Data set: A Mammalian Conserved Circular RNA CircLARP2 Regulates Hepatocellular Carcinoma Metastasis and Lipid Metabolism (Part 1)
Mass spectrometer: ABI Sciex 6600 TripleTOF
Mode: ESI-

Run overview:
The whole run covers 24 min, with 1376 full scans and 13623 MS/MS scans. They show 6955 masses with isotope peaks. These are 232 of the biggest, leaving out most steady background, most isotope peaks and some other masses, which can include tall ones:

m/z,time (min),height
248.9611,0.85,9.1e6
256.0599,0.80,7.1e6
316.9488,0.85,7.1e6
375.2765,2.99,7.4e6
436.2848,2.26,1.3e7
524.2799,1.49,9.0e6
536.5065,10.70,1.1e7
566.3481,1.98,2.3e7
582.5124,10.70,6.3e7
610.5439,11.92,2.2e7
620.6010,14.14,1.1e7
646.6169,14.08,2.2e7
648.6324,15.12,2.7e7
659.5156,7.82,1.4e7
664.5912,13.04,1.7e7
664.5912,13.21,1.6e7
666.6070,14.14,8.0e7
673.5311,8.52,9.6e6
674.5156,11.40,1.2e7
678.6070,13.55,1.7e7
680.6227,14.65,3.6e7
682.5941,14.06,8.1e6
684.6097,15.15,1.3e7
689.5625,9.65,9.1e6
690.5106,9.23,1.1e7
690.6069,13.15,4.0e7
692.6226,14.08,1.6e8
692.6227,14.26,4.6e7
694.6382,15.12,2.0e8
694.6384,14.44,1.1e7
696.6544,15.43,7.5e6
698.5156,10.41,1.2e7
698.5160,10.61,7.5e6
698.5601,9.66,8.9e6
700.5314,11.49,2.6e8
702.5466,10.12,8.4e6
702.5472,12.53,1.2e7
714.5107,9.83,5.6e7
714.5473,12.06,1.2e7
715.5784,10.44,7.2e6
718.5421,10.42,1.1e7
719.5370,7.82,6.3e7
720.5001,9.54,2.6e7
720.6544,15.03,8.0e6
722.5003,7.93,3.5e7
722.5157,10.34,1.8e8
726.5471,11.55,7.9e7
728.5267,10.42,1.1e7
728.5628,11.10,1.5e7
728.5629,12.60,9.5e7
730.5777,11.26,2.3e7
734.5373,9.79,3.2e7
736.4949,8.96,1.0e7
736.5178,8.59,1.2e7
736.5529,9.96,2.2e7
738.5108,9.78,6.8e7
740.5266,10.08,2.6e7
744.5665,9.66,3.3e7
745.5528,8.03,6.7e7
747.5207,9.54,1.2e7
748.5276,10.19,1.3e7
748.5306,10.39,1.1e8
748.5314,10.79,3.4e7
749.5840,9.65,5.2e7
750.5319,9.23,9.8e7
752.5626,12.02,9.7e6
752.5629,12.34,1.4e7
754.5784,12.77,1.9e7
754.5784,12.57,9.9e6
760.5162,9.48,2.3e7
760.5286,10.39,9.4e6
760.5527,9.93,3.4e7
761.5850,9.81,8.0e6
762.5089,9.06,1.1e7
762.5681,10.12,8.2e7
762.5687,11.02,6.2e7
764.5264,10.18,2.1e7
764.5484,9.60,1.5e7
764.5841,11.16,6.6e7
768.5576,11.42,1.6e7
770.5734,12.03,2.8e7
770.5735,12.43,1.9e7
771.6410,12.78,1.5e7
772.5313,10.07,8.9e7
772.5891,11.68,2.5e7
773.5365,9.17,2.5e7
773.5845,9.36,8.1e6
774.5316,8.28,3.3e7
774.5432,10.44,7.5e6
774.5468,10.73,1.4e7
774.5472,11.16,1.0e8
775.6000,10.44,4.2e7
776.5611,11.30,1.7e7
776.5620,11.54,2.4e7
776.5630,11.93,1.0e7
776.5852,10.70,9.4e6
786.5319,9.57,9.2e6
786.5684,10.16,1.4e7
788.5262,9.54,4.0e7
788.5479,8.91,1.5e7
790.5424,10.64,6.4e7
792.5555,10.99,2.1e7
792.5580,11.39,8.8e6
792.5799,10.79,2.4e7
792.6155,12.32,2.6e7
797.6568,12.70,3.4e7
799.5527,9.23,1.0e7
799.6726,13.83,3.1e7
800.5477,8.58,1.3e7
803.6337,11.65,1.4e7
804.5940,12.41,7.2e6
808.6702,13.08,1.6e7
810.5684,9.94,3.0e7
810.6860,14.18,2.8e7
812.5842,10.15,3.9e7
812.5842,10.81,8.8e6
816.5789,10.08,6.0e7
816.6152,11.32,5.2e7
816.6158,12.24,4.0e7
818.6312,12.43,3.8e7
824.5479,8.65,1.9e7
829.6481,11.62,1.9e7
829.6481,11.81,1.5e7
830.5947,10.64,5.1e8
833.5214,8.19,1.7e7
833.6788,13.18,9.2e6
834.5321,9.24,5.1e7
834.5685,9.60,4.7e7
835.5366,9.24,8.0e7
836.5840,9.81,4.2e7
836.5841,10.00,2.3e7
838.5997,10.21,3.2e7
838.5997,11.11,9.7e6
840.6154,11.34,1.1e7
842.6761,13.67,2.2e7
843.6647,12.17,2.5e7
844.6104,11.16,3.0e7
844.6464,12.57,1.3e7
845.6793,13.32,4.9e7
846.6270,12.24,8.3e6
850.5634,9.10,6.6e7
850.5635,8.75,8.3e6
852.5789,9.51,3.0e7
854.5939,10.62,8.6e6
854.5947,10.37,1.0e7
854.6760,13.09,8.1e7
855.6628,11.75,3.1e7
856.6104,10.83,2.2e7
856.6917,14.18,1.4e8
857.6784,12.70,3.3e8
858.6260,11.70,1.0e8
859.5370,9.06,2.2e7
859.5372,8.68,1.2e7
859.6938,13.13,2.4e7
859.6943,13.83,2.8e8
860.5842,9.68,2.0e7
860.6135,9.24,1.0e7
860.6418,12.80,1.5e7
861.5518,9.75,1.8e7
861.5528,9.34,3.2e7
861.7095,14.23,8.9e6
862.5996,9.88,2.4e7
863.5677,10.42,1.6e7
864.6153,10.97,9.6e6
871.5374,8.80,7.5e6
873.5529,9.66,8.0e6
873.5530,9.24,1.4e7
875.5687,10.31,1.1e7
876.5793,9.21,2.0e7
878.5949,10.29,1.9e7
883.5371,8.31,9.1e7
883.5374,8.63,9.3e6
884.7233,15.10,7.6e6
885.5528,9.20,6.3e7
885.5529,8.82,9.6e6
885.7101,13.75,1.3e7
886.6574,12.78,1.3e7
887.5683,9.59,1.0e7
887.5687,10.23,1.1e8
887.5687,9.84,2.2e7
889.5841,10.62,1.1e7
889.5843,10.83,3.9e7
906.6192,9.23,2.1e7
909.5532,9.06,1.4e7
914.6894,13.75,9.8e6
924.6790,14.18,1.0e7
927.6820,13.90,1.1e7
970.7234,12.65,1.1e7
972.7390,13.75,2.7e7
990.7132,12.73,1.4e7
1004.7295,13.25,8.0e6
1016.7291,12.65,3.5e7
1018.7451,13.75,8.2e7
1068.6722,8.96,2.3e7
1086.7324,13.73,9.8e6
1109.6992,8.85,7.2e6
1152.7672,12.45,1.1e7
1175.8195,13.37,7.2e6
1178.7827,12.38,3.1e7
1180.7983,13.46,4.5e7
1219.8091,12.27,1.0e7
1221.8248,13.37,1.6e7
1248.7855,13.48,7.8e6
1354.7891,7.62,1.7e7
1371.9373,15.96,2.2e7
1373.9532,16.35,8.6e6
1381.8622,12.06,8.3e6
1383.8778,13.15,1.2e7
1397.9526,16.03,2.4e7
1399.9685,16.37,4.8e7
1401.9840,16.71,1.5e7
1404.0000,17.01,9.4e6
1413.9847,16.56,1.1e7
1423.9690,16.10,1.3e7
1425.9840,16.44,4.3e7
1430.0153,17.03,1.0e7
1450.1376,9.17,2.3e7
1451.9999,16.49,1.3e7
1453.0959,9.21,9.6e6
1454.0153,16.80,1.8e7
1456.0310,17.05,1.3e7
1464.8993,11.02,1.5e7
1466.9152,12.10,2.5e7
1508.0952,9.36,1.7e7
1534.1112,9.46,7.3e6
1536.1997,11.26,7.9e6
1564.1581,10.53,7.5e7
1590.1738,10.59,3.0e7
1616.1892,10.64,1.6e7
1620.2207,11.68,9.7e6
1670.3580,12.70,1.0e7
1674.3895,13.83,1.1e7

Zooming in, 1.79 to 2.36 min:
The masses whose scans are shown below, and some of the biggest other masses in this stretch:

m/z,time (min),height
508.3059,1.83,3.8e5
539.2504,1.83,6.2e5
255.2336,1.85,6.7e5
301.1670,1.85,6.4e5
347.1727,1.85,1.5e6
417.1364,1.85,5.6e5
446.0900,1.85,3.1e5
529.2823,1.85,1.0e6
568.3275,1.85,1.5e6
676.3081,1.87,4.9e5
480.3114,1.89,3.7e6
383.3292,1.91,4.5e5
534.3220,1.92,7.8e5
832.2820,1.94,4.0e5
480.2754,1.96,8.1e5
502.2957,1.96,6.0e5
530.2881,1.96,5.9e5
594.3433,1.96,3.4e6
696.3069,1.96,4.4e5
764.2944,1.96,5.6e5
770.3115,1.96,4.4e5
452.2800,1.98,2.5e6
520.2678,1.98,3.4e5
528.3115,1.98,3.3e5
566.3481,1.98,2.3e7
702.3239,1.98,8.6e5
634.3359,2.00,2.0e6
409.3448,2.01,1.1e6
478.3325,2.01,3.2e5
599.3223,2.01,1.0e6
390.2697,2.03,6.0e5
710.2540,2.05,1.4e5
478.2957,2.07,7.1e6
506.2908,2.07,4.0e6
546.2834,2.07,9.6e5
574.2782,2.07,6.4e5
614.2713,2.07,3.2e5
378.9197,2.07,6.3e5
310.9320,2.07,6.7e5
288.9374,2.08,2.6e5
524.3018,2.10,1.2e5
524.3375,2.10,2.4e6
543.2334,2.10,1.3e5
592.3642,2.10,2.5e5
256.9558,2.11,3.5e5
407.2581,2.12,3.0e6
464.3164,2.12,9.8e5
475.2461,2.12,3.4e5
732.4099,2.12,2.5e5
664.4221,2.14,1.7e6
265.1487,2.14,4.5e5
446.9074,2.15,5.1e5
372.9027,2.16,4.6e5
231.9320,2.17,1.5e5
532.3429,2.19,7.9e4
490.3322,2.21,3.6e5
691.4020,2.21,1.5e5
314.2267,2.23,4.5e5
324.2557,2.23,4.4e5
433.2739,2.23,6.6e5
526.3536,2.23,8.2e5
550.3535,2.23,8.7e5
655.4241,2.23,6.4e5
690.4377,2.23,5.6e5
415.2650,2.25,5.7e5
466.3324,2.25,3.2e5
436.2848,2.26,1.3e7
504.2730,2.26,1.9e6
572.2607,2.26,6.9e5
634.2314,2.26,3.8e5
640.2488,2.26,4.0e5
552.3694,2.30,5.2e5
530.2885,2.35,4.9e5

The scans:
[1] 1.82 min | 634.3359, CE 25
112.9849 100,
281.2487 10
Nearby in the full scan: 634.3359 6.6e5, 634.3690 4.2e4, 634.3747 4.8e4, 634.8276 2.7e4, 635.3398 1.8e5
Tentative composition C28H54NNaO11P-. Another ion of the same compound would help confirm this.

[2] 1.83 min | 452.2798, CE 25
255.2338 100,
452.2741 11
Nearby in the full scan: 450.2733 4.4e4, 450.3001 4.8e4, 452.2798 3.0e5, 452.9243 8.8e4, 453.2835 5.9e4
A weak lead: LPE 16:0, C21H44NO7P, [M-H]-. Confidence 0.60.
Fragment ions: 255.2338 C16H31O2-

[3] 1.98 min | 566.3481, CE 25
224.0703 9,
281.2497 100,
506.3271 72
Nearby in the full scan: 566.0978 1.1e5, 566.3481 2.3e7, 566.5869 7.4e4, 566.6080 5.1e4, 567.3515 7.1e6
Lipid: LPC 18:1 (C26H52NO7P, [M+HCOO]-).
Fragment ions: 506.3271 C25H49NO7P-; 281.2497 C18H33O2-; 224.0703 C7H15NO5P-

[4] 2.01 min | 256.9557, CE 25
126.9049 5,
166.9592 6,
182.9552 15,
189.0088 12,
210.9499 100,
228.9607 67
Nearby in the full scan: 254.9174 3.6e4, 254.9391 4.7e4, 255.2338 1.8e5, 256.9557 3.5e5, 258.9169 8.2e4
Likely inorganic or metal-containing ion. Confidence 0.80.

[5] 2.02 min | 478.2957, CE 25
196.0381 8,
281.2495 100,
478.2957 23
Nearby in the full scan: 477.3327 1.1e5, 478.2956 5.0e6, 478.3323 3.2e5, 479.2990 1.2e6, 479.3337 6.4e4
A weak lead: LPE 18:1, C23H46NO7P, [M-H]-. Confidence 0.56.
Fragment ions: 478.2957 precursor; 281.2495 C18H33O2-; 196.0381 C5H11NO5P-

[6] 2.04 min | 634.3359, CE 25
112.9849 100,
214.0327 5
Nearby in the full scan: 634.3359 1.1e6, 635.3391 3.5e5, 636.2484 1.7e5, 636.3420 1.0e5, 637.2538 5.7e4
Comes out with scan 3, and together they fit one molecule, C26H52NO7P, as [M+HCOO]- there and [M+HCOO+HCOONa]- here. The ion is then C28H54NNaO11P-.

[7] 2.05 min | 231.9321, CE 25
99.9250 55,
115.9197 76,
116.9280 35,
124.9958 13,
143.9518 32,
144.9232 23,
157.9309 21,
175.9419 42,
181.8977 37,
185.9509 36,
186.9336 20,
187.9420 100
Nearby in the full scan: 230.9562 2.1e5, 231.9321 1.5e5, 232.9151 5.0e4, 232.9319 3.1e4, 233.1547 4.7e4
Likely inorganic or metal-containing ion. Confidence 0.80.

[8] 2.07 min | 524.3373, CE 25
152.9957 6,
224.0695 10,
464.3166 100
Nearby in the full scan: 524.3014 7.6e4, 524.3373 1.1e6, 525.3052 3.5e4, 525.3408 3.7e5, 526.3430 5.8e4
Composition C25H51NO8P-; not identified further. Confidence 0.99. Class: Glycerophospholipids.
Fragment ions: 464.3166 C23H47NO6P-; 224.0695 C7H15NO5P-; 152.9957 C3H6O5P-

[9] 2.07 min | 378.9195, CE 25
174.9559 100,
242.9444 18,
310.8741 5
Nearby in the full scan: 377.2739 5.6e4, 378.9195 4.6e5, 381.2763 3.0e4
Likely inorganic or metal-containing ion. Confidence 0.80.

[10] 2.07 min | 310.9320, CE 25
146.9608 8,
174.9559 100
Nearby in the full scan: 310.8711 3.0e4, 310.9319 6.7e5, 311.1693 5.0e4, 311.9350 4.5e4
Likely inorganic or metal-containing ion. Confidence 0.80.

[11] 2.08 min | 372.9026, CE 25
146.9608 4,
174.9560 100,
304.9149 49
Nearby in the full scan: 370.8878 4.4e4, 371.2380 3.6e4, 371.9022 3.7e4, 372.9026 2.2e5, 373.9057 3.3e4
Likely inorganic or metal-containing ion. Confidence 0.80.

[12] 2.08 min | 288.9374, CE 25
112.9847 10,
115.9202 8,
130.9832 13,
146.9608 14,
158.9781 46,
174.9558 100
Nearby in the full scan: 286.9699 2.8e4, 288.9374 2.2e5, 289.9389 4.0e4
Likely inorganic or metal-containing ion. Confidence 0.80.

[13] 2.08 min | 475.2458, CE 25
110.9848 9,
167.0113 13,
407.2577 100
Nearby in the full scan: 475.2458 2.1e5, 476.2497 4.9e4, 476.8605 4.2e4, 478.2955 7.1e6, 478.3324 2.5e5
Tentative composition C21H41NaO8P-. Another ion of the same compound would help confirm this. Confidence 0.56.
Fragment ions: 407.2577 C20H40O6P-

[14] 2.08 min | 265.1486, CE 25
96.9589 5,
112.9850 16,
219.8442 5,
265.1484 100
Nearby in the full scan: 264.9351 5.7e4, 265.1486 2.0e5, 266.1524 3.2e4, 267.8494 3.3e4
Tentative composition C12H25O4S-.

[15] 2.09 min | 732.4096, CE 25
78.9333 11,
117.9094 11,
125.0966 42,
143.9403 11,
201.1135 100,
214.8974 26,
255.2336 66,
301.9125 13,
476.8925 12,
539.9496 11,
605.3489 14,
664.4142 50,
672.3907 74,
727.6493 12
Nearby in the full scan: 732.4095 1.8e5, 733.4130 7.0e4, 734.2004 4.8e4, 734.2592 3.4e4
A weak lead: PC 25:1;O2, C33H64NO10P, [M-H+HCOONa]-. Another ion of the same compound would help confirm this. Confidence 0.56.
Fragment ions: 672.3907 C34H59NO10P-; 605.3489 C30H54O10P-; 255.2336 C16H31O2-; 201.1135 C10H17O4-; 125.0966 C8H13O-

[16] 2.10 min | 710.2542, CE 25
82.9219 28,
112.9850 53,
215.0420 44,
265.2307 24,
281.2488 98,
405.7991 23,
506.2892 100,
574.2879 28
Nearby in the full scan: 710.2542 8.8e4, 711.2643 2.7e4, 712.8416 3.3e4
Unknown.

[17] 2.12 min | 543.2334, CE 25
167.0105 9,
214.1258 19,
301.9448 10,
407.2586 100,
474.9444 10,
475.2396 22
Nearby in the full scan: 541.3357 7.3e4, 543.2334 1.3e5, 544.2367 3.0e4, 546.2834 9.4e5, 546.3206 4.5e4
Formula candidates: C30H34F3N2O2S-, score 0.35.

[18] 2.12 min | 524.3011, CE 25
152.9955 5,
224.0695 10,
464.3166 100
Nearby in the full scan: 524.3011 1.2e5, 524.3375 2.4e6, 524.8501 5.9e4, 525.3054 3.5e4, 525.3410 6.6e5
Comes out with scan 5, and together they fit one molecule, C23H46NO7P, as [M-H]- there and [M+HCOO]- here. That would make the ion C24H47NO9P-.
Fragment ions: 224.0695 C7H15NO5P-; 152.9955 C3H6O5P-

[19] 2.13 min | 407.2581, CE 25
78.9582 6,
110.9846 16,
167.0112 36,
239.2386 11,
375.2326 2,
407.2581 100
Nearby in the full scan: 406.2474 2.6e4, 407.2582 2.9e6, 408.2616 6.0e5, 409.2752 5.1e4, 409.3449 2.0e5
Composition C20H40O6P-; not identified further. Confidence 0.95.
Fragment ions: 407.2581 precursor; 375.2326 C19H36O5P-; 239.2386 C16H31O-; 167.0112 C4H8O5P-

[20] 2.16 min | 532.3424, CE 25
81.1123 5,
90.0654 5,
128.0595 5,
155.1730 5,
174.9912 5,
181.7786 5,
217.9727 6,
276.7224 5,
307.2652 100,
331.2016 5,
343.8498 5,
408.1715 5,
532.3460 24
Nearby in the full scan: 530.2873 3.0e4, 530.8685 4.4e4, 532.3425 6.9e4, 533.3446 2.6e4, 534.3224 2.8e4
Tentative composition C27H51NO7P-. Another ion of the same compound would help confirm this. Confidence 0.87.
Fragment ions: 532.3460 precursor; 307.2652 C20H35O2-

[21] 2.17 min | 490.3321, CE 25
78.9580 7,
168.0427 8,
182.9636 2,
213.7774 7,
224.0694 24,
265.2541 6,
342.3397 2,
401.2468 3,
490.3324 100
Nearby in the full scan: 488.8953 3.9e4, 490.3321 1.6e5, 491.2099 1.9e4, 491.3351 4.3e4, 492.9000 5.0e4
Composition C25H49NO6P-; not identified further. Confidence 0.98. Class: Glycerophospholipids.
Fragment ions: 490.3324 precursor; 401.2468 C21H38O5P-; 342.3397 C21H44NO2-; 265.2541 C18H33O-; 224.0694 C7H15NO5P-; 168.0427 C4H11NO4P-

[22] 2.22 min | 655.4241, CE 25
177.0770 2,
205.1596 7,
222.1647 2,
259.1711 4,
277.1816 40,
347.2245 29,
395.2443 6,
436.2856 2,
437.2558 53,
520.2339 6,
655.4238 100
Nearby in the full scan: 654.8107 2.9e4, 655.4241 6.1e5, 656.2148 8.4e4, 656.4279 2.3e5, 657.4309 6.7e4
Tentatively CC(C)(C)c1cc(CCC(=O)OCC(CO)(CO)COC(=O)CCc2cc(C(C)(C)C)c(O)c(C(C)(C)C)c2)cc(C(C)(C)C)c1O (C39H60O8, [M-H]-). Confidence 0.64. Class: Benzene and substituted derivatives.
Fragment ions: 655.4238 precursor; 437.2558 C24H37O7-; 395.2443 C22H35O6-; 347.2245 C21H31O4-; 277.1816 C17H25O3-; 259.1711 C17H23O2-; 205.1596 C14H21O-; 177.0770 C7H13O5-
Candidates for C39H60O8 [M-H]-, with the chance of each: CC(C)(C)c1cc(CCC(=O)OCC(CO)(CO)COC(=O)CCc2cc(C(C)(C)C)c(O)c(C(C)(C)C)c2)cc(C(C)(C)C)c1O: 0.64; something else: 0.36

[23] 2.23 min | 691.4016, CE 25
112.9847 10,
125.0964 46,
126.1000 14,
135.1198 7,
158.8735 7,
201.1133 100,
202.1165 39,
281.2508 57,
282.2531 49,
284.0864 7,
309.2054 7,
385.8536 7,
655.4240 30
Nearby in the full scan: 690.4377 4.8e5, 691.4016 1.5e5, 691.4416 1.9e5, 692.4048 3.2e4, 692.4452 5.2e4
Elutes with scan 22, and together they fit one molecule, C39H60O8, as [M-H]- there and [M+Cl]- here. That would make the ion C39H60ClO8-.

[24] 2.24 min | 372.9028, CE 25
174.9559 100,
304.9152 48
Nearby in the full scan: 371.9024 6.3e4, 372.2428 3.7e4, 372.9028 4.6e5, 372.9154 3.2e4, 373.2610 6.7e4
Likely inorganic or metal-containing ion. Confidence 0.80.

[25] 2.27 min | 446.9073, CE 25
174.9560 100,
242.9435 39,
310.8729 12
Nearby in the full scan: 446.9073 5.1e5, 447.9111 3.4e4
Likely inorganic or metal-containing ion. Confidence 0.80.

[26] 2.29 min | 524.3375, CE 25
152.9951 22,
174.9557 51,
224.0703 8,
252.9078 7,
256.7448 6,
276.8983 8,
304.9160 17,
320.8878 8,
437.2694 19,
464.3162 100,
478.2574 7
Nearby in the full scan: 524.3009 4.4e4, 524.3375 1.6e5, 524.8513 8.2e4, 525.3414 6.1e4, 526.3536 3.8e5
Composition C25H51NO8P-; not identified further. Confidence 0.97. Class: Glycerophospholipids. This scan alone may not settle the call.
Fragment ions: 464.3162 C23H47NO6P-; 437.2694 C21H42O7P-; 224.0703 C7H15NO5P-

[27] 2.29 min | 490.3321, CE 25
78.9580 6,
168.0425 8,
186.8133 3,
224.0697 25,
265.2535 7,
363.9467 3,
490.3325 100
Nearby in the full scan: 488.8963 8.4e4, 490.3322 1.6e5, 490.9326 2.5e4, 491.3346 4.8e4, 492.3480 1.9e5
Tentative composition C25H49NO6P-. Another ion of the same compound would help confirm this.

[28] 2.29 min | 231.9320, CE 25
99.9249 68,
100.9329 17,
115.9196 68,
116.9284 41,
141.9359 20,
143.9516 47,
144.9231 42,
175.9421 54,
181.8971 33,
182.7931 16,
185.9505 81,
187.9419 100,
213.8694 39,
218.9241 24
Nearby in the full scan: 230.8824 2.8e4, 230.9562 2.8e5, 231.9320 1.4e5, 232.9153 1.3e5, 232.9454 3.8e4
Likely inorganic or metal-containing ion. Confidence 0.80.

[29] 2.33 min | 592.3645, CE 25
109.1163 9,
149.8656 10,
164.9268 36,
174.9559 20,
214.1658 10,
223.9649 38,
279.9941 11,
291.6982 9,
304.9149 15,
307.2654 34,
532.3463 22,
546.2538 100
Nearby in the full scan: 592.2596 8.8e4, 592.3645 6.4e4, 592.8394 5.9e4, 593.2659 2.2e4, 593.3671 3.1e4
Composition C29H55NO9P-; not identified further. Some main peaks are unassigned, so the spectrum may be mixed. The spectrum may be mixed.

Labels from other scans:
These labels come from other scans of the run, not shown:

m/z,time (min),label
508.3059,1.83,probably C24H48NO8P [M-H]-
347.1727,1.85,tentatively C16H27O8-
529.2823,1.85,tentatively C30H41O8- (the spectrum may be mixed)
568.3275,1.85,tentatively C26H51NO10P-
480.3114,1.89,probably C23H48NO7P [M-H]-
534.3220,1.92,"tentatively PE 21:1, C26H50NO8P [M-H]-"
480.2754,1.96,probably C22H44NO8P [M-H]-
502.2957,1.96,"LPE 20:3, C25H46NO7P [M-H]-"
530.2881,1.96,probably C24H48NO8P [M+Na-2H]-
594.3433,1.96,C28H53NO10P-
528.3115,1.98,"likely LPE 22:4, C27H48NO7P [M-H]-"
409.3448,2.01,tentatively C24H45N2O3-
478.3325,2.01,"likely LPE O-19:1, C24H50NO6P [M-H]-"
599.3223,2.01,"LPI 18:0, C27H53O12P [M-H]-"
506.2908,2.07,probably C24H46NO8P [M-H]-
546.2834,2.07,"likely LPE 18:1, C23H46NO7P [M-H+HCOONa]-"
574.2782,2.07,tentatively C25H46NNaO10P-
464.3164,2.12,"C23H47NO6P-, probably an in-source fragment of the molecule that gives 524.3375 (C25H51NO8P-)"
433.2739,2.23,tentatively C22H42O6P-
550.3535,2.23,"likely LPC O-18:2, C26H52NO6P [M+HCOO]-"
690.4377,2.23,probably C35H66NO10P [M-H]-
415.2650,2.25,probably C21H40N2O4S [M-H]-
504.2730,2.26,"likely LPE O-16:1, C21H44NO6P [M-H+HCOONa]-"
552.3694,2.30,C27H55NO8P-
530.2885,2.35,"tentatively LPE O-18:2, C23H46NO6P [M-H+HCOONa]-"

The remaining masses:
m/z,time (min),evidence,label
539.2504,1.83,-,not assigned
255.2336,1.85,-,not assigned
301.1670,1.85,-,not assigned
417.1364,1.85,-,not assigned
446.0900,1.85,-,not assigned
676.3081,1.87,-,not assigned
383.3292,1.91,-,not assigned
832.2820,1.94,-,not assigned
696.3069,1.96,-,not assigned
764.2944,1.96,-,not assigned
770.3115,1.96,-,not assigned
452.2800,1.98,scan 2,"tentatively LPE 16:0, C21H44NO7P [M-H]-"
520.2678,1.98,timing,probably [M-H+HCOONa]- of the molecule that gives 452.2800 (tentatively LPE 16:0)
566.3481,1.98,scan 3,"LPC 18:1, C26H52NO7P [M+HCOO]-"
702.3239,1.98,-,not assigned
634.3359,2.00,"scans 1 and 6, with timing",probably [M+HCOO+HCOONa]- of the molecule that gives 566.3481 (LPC 18:1)
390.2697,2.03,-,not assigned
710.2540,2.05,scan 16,not assigned
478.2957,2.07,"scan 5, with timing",probably [M-H]- of the molecule that gives 546.2834 (likely LPE 18:1)
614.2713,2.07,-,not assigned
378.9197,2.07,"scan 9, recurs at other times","probably an inorganic or metal-containing ion (perhaps background, or a peak's tail)"
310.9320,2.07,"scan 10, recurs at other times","probably an inorganic or metal-containing ion (perhaps background, or a peak's tail)"
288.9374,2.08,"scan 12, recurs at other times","probably an inorganic or metal-containing ion (perhaps background, or a peak's tail)"
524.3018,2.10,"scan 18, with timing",probably [M+HCOO]- of the molecule that gives 546.2834 (likely LPE 18:1)
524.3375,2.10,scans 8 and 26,C25H51NO8P-
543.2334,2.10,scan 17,not assigned
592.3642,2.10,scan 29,probably C29H55NO9P- (the spectrum may be mixed)
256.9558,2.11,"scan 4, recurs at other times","probably an inorganic or metal-containing ion (perhaps background, or a peak's tail)"
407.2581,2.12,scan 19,C20H40O6P-
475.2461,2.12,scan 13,tentatively C21H41NaO8P-
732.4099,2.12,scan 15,"tentatively PC 25:1;O2, C33H64NO10P [M-H+HCOONa]-"
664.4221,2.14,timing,probably [M-H]- of the molecule that gives 732.4099 (tentatively PC 25:1;O2)
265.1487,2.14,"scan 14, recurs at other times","tentatively C12H25O4S- (perhaps background, or a peak's tail)"
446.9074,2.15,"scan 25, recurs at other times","probably an inorganic or metal-containing ion (perhaps background, or a peak's tail)"
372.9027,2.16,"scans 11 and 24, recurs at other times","probably an inorganic or metal-containing ion (perhaps background, or a peak's tail)"
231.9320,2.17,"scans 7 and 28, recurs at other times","probably an inorganic or metal-containing ion (perhaps background, or a peak's tail)"
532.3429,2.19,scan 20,tentatively C27H51NO7P-
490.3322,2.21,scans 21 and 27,C25H49NO6P-
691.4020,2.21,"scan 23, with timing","probably [M+Cl]- of the molecule that gives 655.4241 (C39H60O8), usually a lab contaminant"
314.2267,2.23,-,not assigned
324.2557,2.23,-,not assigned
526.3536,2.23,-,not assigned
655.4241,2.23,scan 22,"tentatively CC(C)(C)c1cc(CCC(=O)OCC(CO)(CO)COC(=O)CCc2cc(C(C)(C)C)c(O)c(C(C)(C)C)c2)cc(C(C)(C)C)c1O, C39H60O8 [M-H]-, usually a lab contaminant"
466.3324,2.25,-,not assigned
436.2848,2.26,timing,probably [M-H]- of the molecule that gives 504.2730 (likely LPE O-16:1)
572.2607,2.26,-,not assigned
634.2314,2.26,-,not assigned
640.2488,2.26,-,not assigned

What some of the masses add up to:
- At 1.98 min, 2 masses probably come from one molecule, LPC 18:1 (C26H52NO7P): 566.3481 [M+HCOO]- and 634.3359 [M+HCOO+HCOONa]-.
- At 1.98 min, 2 masses probably come from one molecule, tentatively LPE 16:0 (C21H44NO7P): 452.2800 [M-H]- and 520.2678 [M-H+HCOONa]-.
- At 2.07 min, 3 masses probably come from one molecule, likely LPE 18:1 (C23H46NO7P): 546.2834 [M-H+HCOONa]-, 478.2957 [M-H]- and 524.3018 [M+HCOO]-.
- At 2.12 min, 2 masses probably come from one molecule, tentatively PC 25:1;O2 (C33H64NO10P): 732.4099 [M-H+HCOONa]- and 664.4221 [M-H]-.
- At 2.23 min, 2 masses probably come from one molecule, tentatively CC(C)(C)c1cc(CCC(=O)OCC(CO)(CO)COC(=O)CCc2cc(C(C)(C)C)c(O)c(C(C)(C)C)c2)cc(C(C)(C)C)c1O (C39H60O8), usually a lab contaminant: 655.4241 [M-H]- and 691.4020 [M+Cl]-.
- At 2.26 min, 2 masses probably come from one molecule, likely LPE O-16:1 (C21H44NO6P): 504.2730 [M-H+HCOONa]- and 436.2848 [M-H]-.